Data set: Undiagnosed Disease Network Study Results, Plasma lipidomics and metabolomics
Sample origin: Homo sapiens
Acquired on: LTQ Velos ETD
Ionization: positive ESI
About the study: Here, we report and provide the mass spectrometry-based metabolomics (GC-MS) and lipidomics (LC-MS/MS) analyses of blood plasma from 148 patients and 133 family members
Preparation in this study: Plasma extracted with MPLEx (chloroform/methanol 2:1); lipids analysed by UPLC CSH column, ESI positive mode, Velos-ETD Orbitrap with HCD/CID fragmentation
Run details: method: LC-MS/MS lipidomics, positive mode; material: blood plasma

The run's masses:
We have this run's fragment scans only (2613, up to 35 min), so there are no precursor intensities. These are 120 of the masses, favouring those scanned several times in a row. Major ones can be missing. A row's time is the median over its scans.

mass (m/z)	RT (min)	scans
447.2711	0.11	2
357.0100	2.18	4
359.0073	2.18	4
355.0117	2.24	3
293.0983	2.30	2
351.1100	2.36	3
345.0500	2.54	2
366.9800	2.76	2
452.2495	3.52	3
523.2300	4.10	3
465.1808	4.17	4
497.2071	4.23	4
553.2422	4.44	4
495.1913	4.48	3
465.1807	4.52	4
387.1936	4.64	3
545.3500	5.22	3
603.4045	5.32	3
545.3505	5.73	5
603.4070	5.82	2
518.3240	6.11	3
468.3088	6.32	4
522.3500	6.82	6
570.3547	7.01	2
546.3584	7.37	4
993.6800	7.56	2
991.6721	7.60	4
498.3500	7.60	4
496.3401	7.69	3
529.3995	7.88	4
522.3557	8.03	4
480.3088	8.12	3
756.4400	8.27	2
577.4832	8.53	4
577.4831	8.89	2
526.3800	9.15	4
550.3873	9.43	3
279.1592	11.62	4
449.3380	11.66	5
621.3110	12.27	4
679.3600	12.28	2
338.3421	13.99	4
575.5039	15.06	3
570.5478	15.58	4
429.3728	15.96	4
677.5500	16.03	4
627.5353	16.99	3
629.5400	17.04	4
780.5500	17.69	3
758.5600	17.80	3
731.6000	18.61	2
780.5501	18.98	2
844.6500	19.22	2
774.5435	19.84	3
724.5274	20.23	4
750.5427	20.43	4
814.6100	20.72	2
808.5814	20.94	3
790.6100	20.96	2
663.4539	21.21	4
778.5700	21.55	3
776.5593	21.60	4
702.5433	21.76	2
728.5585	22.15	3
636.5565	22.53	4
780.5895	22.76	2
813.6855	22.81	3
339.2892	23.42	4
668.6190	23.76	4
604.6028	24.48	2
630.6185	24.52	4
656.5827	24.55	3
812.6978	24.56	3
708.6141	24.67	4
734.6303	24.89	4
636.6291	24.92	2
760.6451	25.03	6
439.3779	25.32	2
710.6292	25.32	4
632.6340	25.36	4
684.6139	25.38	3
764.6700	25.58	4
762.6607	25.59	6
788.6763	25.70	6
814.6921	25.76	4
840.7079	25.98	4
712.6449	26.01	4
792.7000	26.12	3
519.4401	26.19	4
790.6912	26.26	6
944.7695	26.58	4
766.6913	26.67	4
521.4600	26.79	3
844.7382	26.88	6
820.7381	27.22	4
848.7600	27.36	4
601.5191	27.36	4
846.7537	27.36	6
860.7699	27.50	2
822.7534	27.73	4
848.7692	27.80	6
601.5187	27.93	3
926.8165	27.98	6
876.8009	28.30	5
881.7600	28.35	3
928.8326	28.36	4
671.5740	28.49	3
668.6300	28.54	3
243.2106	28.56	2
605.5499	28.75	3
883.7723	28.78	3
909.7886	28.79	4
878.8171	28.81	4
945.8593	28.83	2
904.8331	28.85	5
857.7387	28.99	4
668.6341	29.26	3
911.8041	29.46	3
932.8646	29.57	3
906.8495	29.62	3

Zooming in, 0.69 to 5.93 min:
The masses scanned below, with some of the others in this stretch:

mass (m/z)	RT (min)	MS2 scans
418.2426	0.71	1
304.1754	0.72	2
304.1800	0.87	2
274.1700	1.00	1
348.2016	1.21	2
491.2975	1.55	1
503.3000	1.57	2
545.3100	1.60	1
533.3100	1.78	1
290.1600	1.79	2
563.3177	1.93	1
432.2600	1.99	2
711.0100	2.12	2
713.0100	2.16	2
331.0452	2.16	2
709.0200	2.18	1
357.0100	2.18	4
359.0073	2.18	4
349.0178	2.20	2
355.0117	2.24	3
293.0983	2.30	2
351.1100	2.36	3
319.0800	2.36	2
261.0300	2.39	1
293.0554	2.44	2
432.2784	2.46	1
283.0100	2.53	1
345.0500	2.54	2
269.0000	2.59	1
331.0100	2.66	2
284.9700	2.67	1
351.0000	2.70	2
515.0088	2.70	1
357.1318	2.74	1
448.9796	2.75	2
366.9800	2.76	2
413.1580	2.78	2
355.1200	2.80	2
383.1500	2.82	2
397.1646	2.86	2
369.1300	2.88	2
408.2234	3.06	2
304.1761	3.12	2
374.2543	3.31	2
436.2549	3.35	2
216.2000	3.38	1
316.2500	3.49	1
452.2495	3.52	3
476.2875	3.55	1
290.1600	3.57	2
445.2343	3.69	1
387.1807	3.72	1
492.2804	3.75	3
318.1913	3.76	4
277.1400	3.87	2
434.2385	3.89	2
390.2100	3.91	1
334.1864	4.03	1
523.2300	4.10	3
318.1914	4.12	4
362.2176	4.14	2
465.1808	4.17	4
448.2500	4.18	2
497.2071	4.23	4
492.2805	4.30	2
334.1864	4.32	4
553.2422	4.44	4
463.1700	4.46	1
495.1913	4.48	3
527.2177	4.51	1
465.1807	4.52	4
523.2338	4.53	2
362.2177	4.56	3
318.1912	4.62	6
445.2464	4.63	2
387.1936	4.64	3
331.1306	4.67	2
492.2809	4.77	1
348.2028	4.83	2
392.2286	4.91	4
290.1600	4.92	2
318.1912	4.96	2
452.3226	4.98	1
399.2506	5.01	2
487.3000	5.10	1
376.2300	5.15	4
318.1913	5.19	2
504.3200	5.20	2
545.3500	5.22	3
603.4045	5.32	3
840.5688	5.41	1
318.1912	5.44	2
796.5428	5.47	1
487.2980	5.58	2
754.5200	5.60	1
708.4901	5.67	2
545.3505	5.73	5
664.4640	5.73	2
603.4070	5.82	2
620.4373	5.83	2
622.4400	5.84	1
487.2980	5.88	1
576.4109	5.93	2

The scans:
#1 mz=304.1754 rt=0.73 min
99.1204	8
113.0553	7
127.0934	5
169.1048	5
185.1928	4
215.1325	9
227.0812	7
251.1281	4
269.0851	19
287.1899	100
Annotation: Tentative composition C14H26NO6+. A better scan would help confirm this. Much of the strong signal is not assigned to this ion.

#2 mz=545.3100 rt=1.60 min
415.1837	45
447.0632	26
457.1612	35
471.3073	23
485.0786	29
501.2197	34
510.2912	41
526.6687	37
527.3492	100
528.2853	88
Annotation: Mass differences fit NH3 to 528.2853.

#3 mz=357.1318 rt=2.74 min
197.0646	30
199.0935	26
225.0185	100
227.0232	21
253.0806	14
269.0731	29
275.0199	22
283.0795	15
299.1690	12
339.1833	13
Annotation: Likely topiramate, CC1(C)OC2COC3(COS(N)(=O)=O)OC(C)(C)OC3C2O1 or a close isomer (C12H21NO8S, [M+NH4]+). A better scan would help confirm this. Estimated probability 0.82.
Peak formulas, by exact mass:
197.0646 C6H13O7+
199.0935 C5H15N2O6+
225.0185 C5H9N2O6S+
269.0731 C12H15NO4S+•

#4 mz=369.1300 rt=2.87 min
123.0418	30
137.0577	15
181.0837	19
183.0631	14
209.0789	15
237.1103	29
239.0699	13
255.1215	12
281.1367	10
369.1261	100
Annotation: Formula candidates: C19H22NaO6+, score 0.16.

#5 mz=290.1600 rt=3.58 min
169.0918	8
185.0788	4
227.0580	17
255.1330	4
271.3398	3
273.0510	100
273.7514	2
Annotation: Ion formula C13H24NO6+; adduct and structure open. A better scan would help confirm this. Much of the strong signal is not assigned to this ion.

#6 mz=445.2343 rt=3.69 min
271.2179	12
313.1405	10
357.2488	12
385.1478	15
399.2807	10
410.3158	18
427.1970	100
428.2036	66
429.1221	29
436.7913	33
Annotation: Tentative composition C24H33N2O6+. A better scan would help confirm this.

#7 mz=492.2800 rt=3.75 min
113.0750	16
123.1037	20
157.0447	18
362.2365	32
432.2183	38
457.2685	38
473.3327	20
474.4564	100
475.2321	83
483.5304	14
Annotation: Tentative composition C23H42NO10+. A better scan would help confirm this.

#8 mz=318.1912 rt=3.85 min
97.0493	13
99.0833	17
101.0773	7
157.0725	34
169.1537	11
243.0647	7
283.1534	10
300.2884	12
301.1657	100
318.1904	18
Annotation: Tentative composition C15H28NO6+. A better scan would help confirm this. Estimated probability 0.82.
Peak formulas, by exact mass:
283.1534 C15H23O5+ (H2O + NH3 lost)
301.1657 C15H25O6+ (NH3 lost)
318.1904 C15H28NO6+ precursor

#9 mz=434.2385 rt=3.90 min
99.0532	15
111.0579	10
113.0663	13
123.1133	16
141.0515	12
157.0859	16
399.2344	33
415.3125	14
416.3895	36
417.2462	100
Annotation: Tentative composition C20H36NO9+. A better scan would help confirm this. Much of the strong signal is not assigned to this ion.

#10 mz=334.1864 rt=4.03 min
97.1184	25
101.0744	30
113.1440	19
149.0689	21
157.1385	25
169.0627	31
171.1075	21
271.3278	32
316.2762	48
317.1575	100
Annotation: Tentative composition C15H28NO7+. A better scan would help confirm this.

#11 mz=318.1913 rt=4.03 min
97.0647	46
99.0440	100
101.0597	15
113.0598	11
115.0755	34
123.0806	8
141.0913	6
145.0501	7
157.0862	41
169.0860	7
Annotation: C15H28NO6+; most likely C15H24O6 as [M+NH4]+. No structure assigned. Estimated probability 0.88.
Ranked candidates for C15H24O6 [M+NH4]+:
CC=COC1C(C2COC(C)(C)O2)OC2OC(C)(C)OC21 11%
not listed 89%
Peak formulas, by exact mass:
97.0647 C6H9O+
99.0440 C5H7O2+
101.0597 C5H9O2+
113.0598 C6H9O2+
115.0755 C6H11O2+
123.0806 C8H11O+
141.0913 C8H13O2+
145.0501 C6H9O4+
157.0862 C8H13O3+
169.0860 C9H13O3+

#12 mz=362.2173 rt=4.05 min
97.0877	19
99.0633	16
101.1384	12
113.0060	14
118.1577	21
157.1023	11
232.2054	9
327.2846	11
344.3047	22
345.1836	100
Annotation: Ion formula C17H32NO7+; adduct and structure open. A better scan would help confirm this. Much of the strong signal is not assigned to this ion.

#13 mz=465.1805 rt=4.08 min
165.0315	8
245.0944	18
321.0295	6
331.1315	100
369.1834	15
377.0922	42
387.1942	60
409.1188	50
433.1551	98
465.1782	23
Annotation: Mass differences fit CH4O to 433.1551, C4H8 to 409.1188. Formula candidates: C20H35O8P2+, score 0.54. The first would be C20H34O8P2 as [M+H]+. Under C20H35O8P2+: fragments: 433.1551 C19H31O7P2+, 409.1188 C16H27O8P2+, 377.0922 C15H23O7P2+, 369.1834 C19H30O5P+, 321.0295 C11H15O7P2+, 245.0944 C11H18O4P+, 165.0315 C5H10O4P+.

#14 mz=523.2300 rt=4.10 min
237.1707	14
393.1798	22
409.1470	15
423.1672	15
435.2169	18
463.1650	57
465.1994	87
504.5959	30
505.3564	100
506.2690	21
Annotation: Tentative composition C28H36NaO8+. A better scan would help confirm this.

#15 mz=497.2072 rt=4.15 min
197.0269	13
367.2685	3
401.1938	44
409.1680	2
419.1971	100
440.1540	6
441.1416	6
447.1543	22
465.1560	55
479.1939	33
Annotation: Ion C23H26FN8O4+; neutral C23H25FN8O4, RDBE 15; structure open.
Peak formulas, by exact mass:
401.1938 C19H25N6O4+ (C4HFN2 lost)
441.1416 C19H18FN8O4+ (C4H8 lost)
465.1560 C22H20FN7O4+•
479.1939 C23H24FN8O3+ (H2O lost)

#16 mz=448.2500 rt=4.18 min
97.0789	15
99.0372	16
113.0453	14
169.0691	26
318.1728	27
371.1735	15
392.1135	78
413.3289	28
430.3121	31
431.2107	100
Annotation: Unknown.

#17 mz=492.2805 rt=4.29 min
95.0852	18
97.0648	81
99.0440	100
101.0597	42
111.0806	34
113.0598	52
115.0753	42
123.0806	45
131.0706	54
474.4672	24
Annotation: Ion formula C23H42NO10+; adduct and structure open. Estimated probability 0.95.
Peak formulas, by exact mass:
95.0852 C7H11+
97.0648 C6H9O+
99.0440 C5H7O2+
101.0597 C5H9O2+
111.0806 C7H11O+
113.0598 C6H9O2+
115.0753 C6H11O2+
123.0806 C8H11O+
131.0706 C6H11O3+

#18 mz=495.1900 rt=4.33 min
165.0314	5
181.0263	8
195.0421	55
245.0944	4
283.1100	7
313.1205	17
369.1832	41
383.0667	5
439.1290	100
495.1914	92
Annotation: Mass differences fit C4H8 to 439.1290. Formula candidates: C21H37O9P2+, score 0.73. The first would be C21H36O9P2 as [M+H]+. Under C21H37O9P2+: assigned product ions: 439.1290 C17H29O9P2+, 383.0667 C13H21O9P2+, 369.1832 C19H30O5P+, 313.1205 C15H22O5P+, 283.1100 C14H20O4P+, 245.0944 C11H18O4P+, 195.0421 C6H12O5P+, 181.0263 C5H10O5P+, 165.0314 C5H10O4P+.

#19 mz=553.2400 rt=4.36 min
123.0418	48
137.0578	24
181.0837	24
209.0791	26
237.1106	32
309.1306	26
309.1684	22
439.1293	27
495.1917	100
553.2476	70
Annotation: No annotation.

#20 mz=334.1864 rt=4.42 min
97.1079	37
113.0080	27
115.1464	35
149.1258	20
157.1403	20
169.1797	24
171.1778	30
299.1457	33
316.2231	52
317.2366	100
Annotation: Ion formula C15H28NO7+; adduct and structure open. A better scan would help confirm this.

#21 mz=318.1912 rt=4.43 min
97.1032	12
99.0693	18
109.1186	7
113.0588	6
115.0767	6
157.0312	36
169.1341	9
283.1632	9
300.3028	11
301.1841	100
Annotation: Ion formula C15H28NO6+; adduct and structure open. A better scan would help confirm this. Much of the strong signal is not assigned to this ion.

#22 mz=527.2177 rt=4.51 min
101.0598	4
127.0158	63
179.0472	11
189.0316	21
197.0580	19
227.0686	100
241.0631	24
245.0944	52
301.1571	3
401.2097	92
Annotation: C22H41O10P2+; most likely C22H40O10P2 as [M+H]+. No structure assigned. Estimated probability 0.81.
Ranked candidates for C22H40O10P2 [M+H]+:
COP(=O)(OC)OCC(CO)(CO)COP(=O)(OC)Oc1ccc(C(C)(C)C)cc1C(C)(C)C (in silico) 14%
not listed 86%
Peak formulas, by exact mass:
127.0158 C2H8O4P+
179.0472 C6H12O4P+
189.0316 C7H10O4P+
197.0580 C6H14O5P+
227.0686 C7H16O6P+
241.0631 C11H14O4P+
245.0944 C11H18O4P+
401.2097 C20H34O6P+

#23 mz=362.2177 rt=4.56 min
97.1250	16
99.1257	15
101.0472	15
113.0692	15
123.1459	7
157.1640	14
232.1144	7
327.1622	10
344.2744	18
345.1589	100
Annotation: Ion formula C17H32NO7+; adduct and structure open. A better scan would help confirm this. Much of the strong signal is not assigned to this ion.

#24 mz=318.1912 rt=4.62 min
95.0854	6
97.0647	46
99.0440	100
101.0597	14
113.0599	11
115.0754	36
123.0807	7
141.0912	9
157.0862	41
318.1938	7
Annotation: Ion formula C15H28NO6+; adduct and structure open. Estimated probability 0.98.
Peak formulas, by exact mass:
95.0854 C7H11+
97.0647 C6H9O+
99.0440 C5H7O2+
101.0597 C5H9O2+
113.0599 C6H9O2+
115.0754 C6H11O2+
123.0807 C8H11O+
141.0912 C8H13O2+
157.0862 C8H13O3+
318.1938 C15H28NO6+ precursor

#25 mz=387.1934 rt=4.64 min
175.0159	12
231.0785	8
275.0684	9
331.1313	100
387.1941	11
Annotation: Mass differences fit C4H8 to 331.1313. Formula candidates: C19H32O6P+, score 0.42.

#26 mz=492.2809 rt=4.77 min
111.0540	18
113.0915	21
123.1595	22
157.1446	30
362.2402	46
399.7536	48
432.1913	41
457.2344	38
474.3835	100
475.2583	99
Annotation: Tentative composition C23H42NO10+. A better scan would help confirm this.

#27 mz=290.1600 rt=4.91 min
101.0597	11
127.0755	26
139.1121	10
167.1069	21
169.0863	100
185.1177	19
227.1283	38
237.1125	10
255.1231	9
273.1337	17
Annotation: Ion formula C13H24NO6+; adduct and structure open. Estimated probability 0.99.
Peak formulas, by exact mass:
101.0597 C5H9O2+
127.0755 C7H11O2+
139.1121 C9H15O+
167.1069 C10H15O2+
169.0863 C9H13O3+
185.1177 C10H17O3+
227.1283 C12H19O4+ (CH5NO2 lost)
237.1125 C13H17O4+ (2 H2O + NH3 lost)
255.1231 C13H19O5+ (H2O + NH3 lost)
273.1337 C13H21O6+ (NH3 lost)

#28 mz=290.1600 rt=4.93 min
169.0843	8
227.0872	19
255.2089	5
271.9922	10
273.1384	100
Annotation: Ion formula C13H24NO6+; adduct and structure open. A better scan would help confirm this. Much of the strong signal is not assigned to this ion.

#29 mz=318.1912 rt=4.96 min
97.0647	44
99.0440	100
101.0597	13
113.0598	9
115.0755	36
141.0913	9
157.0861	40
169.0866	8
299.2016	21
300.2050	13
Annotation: C15H28NO6+; most likely C15H24O6 as [M+NH4]+. No structure assigned. Estimated probability 0.92.
Peak formulas, by exact mass:
97.0647 C6H9O+
99.0440 C5H7O2+
101.0597 C5H9O2+
113.0598 C6H9O2+
115.0755 C6H11O2+
141.0913 C8H13O2+
157.0861 C8H13O3+
169.0866 C9H13O3+

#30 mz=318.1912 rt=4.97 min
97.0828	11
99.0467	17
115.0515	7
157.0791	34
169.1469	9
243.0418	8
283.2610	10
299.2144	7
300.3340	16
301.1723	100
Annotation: Ion formula C15H28NO6+; adduct and structure open. A better scan would help confirm this. Much of the strong signal is not assigned to this ion.

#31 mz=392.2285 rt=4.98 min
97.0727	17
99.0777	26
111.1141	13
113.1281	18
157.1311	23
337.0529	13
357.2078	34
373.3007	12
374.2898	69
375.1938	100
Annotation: Tentative composition C18H34NO8+. A better scan would help confirm this. Much of the strong signal is not assigned to this ion.

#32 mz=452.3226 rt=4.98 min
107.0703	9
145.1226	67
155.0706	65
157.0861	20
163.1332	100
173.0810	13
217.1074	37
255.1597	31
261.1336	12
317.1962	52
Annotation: [M+NH4]+ of C22H42O8, probably Bis[2-(2-butoxyethoxy)ethyl] hexandioate, CCCCOCCOCCOC(=O)CCCCC(=O)OCCOCCOCCCC. Estimated probability 0.72.
Ranked candidates for C22H42O8 [M+NH4]+:
Bis[2-(2-butoxyethoxy)ethyl] hexandioate, CCCCOCCOCCOC(=O)CCCCC(=O)OCCOCCOCCCC 72%
bis[2-[2-(2-methylpropoxy)ethoxy]ethyl] hexanedioate, CC(C)COCCOCCOC(=O)CCCCC(=O)OCCOCCOCC(C)C 7%
bis[2-(2-butoxyethoxy)ethyl] 3-methylpentanedioate, CCCCOCCOCCOC(=O)CC(C)CC(=O)OCCOCCOCCCC 3%
not listed 18%
Peak formulas, by exact mass:
107.0703 C4H11O3+
145.1226 C8H17O2+ (piece *CCOCCOCCCC)
155.0706 C8H11O3+
157.0861 C8H13O3+
163.1332 C8H19O3+ (piece *OCCOCCOCCCC)
173.0810 C8H13O4+
217.1074 C10H17O5+

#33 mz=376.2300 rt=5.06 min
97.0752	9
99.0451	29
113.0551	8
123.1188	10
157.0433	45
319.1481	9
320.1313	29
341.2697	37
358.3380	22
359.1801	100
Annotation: Low-mass fragments fit 97.0752 C5H9N2+.

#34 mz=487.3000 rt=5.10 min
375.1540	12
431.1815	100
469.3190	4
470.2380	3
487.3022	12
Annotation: Tentative composition C29H44O4P+. A better scan would help confirm this. Much of the strong signal is not assigned to this ion.

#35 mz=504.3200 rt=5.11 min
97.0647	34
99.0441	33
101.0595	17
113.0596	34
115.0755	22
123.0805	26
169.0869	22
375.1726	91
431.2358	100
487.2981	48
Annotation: Low-mass fragments fit 169.0869 C9H13O3+, 115.0755 C6H11O2+.

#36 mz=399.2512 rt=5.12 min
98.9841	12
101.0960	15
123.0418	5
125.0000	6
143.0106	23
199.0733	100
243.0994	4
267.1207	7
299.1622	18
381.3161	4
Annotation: Tentative: Tri(butoxyethyl)phosphate (C18H39O7P, [M+H]+), CCCCOCCOP(=O)(OCCOCCCC)OCCOCCCC, or a close isomer.
Peak formulas, by exact mass:
125.0000 C2H6O4P+
143.0106 C2H8O5P+
199.0733 C6H16O5P+
243.0994 C8H20O6P+
299.1622 C12H28O6P+

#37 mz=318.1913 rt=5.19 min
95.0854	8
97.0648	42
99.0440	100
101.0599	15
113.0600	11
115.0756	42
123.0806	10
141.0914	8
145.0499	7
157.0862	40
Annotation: Ion formula C15H28NO6+; adduct and structure open. Estimated probability 0.98.
Peak formulas, by exact mass:
95.0854 C7H11+
97.0648 C6H9O+
99.0440 C5H7O2+
101.0599 C5H9O2+
113.0600 C6H9O2+
115.0756 C6H11O2+
123.0806 C8H11O+
141.0914 C8H13O2+
145.0499 C6H9O4+
157.0862 C8H13O3+

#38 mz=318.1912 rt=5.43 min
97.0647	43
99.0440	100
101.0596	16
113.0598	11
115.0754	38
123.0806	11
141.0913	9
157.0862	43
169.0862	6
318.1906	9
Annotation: C15H28NO6+; most likely C15H24O6 as [M+NH4]+. No structure assigned. Estimated probability 0.93.
Peak formulas, by exact mass:
97.0647 C6H9O+
99.0440 C5H7O2+
101.0596 C5H9O2+
113.0598 C6H9O2+
115.0754 C6H11O2+
123.0806 C8H11O+
141.0913 C8H13O2+
157.0862 C8H13O3+
169.0862 C9H13O3+
318.1906 C15H28NO6+ precursor

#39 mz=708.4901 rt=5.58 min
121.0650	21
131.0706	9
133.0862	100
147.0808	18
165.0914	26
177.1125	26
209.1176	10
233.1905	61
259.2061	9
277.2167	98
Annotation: C36H70NO12+; most likely C36H66O12 as [M+NH4]+. No structure assigned. Estimated probability 0.90.
Ranked candidates for C36H66O12 [M+NH4]+:
Octoxynol-11, CC(C)(C)CC(C)(C)c1ccc(OCCOCCOCCOCCOCCOCCOCCOCCOCCOCCOCCO)cc1 44%
CCCCCCCCc1ccc(OCCOCCOCCOCCOCCOCCOCCOCCOCCOCCOCCO)cc1 20%
not listed 36%
Peak formulas, by exact mass:
121.0650 C8H9O+
131.0706 C6H11O3+
133.0862 C6H13O3+
147.0808 C10H11O+
165.0914 C10H13O2+
177.1125 C8H17O4+
209.1176 C12H17O3+
233.1905 C16H25O+
259.2061 C18H27O+
277.2167 C18H29O2+

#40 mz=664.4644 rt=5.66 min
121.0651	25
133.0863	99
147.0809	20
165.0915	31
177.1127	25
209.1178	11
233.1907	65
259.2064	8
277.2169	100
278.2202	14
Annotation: C34H66NO11+; most likely C34H62O11 as [M+NH4]+. No structure assigned. Estimated probability 0.97.
Ranked candidates for C34H62O11 [M+NH4]+:
Oxtoxynol-10, CC(C)(C)CC(C)(C)c1ccc(OCCOCCOCCOCCOCCOCCOCCOCCOCCOCCO)cc1 47%
CCCCCCCCc1ccc(OCCOCCOCCOCCOCCOCCOCCOCCOCCOCCO)cc1 9%
CCCCCC(C)(C)c1ccc(OCCOCCOCCOCCOCCOCCOCCOCCOCCOCCO)cc1 3%
not listed 41%
Peak formulas, by exact mass:
121.0651 C8H9O+
133.0863 C6H13O3+
147.0809 C10H11O+
165.0915 C10H13O2+
177.1127 C8H17O4+
209.1178 C12H17O3+
233.1907 C16H25O+
259.2064 C18H27O+
277.2169 C18H29O2+

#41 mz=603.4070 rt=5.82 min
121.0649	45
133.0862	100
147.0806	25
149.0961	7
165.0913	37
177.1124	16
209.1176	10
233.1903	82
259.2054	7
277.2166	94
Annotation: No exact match. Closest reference: Nonoxynol-9, CCCCCCCCCc1ccc(OCCOCCOCCOCCOCCOCCOCCOCCOCCO)cc1 ([M+H]+ 617.4259), shifted by -14.0157 (-CH2). Likely C32H58O10, observed as [M+H]+. Reads as one CH2 fewer (demethylated form or lower homolog). The formula is firmer than the structure.
Peak formulas, by exact mass:
121.0649 C8H9O+
133.0862 C6H13O3+
147.0806 C10H11O+
165.0913 C10H13O2+
177.1124 C8H17O4+
209.1176 C12H17O3+
233.1903 C16H25O+
277.2166 C18H29O2+

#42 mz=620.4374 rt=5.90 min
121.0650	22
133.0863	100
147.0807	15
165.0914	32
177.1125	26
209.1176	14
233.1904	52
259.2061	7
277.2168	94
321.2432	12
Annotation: C32H62NO10+; most likely C32H58O10 as [M+NH4]+. No structure assigned. Estimated probability 1.00. Class: Benzene and substituted derivatives.
Ranked candidates for C32H58O10 [M+NH4]+:
Igepal CA, CC(C)(C)CC(C)(C)c1ccc(OCCOCCOCCOCCOCCOCCOCCOCCOCCO)cc1 44%
CCCCCCCCc1ccc(OCCOCCOCCOCCOCCOCCOCCOCCOCCO)cc1 14%
not listed 42%
Peak formulas, by exact mass:
121.0650 C8H9O+
133.0863 C6H13O3+
147.0807 C10H11O+
165.0914 C10H13O2+
177.1125 C8H17O4+
209.1176 C12H17O3+
233.1904 C16H25O+
259.2061 C18H27O+
277.2168 C18H29O2+
321.2432 C20H33O3+

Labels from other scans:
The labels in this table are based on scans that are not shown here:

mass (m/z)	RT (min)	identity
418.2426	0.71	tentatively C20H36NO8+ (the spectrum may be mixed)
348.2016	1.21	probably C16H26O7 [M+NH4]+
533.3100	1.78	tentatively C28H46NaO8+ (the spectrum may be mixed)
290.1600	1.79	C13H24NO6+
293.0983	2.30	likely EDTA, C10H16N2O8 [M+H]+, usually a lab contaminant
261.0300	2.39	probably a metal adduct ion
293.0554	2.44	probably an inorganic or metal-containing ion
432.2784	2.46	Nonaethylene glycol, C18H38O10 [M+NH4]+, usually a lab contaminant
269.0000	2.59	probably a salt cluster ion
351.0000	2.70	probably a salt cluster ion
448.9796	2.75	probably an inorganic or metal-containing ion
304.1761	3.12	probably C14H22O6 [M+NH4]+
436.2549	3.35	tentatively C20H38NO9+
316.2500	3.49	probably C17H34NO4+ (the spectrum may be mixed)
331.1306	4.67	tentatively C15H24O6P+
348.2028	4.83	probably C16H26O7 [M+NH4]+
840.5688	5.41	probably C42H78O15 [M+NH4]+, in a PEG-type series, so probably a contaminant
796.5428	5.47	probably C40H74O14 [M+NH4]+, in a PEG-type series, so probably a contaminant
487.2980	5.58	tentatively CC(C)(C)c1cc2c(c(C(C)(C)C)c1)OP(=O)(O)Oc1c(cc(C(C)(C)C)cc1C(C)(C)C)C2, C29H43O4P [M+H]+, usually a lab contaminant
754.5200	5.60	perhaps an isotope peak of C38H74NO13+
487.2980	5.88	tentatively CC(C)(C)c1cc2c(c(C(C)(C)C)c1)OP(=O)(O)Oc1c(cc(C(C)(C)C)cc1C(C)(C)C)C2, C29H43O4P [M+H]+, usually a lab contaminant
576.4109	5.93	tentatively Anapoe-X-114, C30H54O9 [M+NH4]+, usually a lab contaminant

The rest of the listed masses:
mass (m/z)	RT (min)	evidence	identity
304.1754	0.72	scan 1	tentatively C14H26NO6+ (the spectrum may be mixed)
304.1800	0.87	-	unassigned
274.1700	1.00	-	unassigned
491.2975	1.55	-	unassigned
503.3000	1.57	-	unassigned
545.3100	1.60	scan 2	unassigned
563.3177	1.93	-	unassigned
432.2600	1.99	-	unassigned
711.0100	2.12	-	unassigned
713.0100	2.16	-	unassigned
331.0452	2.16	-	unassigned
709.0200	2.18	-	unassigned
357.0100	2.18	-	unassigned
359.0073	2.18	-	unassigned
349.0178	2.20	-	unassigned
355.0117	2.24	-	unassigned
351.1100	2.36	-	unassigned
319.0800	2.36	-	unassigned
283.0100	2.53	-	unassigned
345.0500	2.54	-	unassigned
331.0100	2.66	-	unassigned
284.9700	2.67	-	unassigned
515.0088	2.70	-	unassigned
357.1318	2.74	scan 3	likely topiramate or an isomer, C12H21NO8S [M+NH4]+
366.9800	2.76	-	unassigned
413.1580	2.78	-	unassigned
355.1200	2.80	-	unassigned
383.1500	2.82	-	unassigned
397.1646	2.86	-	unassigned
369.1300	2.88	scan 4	unassigned
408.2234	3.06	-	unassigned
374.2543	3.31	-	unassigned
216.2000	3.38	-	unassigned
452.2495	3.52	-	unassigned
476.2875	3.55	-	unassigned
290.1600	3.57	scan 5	probably C13H24NO6+ (the spectrum may be mixed)
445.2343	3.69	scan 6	tentatively C24H33N2O6+
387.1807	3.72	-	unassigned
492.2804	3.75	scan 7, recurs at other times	tentatively C23H42NO10+ (perhaps background, or a peak's tail)
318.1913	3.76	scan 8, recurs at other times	tentatively C15H28NO6+ (perhaps background, or a peak's tail)
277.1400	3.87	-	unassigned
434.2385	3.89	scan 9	tentatively C20H36NO9+ (the spectrum may be mixed)
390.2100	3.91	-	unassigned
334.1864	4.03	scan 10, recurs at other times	tentatively C15H28NO7+ (perhaps background, or a peak's tail)
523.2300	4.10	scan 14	tentatively C28H36NaO8+
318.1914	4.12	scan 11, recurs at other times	probably C15H24O6 [M+NH4]+ (perhaps background, or a peak's tail)
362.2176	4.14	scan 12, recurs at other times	probably C17H32NO7+ (the spectrum may be mixed) (perhaps background, or a peak's tail)
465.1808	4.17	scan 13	unassigned
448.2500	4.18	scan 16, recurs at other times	unassigned (perhaps background, or a peak's tail)
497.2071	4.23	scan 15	C23H26FN8O4+
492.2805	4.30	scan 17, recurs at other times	C23H42NO10+ (perhaps background, or a peak's tail)
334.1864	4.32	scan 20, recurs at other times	probably C15H28NO7+ (perhaps background, or a peak's tail)
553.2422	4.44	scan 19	unassigned
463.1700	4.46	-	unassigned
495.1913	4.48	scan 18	unassigned
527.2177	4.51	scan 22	probably C22H40O10P2 [M+H]+
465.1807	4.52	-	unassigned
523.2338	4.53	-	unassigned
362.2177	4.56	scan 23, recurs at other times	probably C17H32NO7+ (the spectrum may be mixed) (perhaps background, or a peak's tail)
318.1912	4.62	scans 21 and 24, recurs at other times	probably C15H28NO6+ (the spectrum may be mixed) (perhaps background, or a peak's tail)
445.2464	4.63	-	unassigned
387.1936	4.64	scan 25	unassigned
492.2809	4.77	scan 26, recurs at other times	tentatively C23H42NO10+ (perhaps background, or a peak's tail)
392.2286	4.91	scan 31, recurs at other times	tentatively C18H34NO8+ (the spectrum may be mixed) (perhaps background, or a peak's tail)
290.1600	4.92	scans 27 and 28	C13H24NO6+
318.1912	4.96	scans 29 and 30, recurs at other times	probably C15H24O6 [M+NH4]+ (perhaps background, or a peak's tail)
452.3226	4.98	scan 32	likely Bis[2-(2-butoxyethoxy)ethyl] hexandioate, C22H42O8 [M+NH4]+, usually a lab contaminant
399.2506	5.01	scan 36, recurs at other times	tentatively Tri(butoxyethyl)phosphate or an isomer, C18H39O7P [M+H]+, usually a lab contaminant (perhaps background, or a peak's tail)
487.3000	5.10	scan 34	tentatively C29H44O4P+ (the spectrum may be mixed)
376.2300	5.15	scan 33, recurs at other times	unassigned (perhaps background, or a peak's tail)
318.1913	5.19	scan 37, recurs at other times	C15H28NO6+ (perhaps background, or a peak's tail)
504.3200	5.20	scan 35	unassigned
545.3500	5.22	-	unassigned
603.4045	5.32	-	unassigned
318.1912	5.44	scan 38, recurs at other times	probably C15H24O6 [M+NH4]+ (perhaps background, or a peak's tail)
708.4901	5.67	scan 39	probably C36H66O12 [M+NH4]+, in a PEG-type series, so probably a contaminant
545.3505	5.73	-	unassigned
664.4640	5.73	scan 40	probably C34H62O11 [M+NH4]+, in a PEG-type series, so probably a contaminant
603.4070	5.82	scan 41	probably C32H58O10 [M+H]+
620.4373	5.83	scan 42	probably C32H58O10 [M+NH4]+, in a PEG-type series, so probably a contaminant
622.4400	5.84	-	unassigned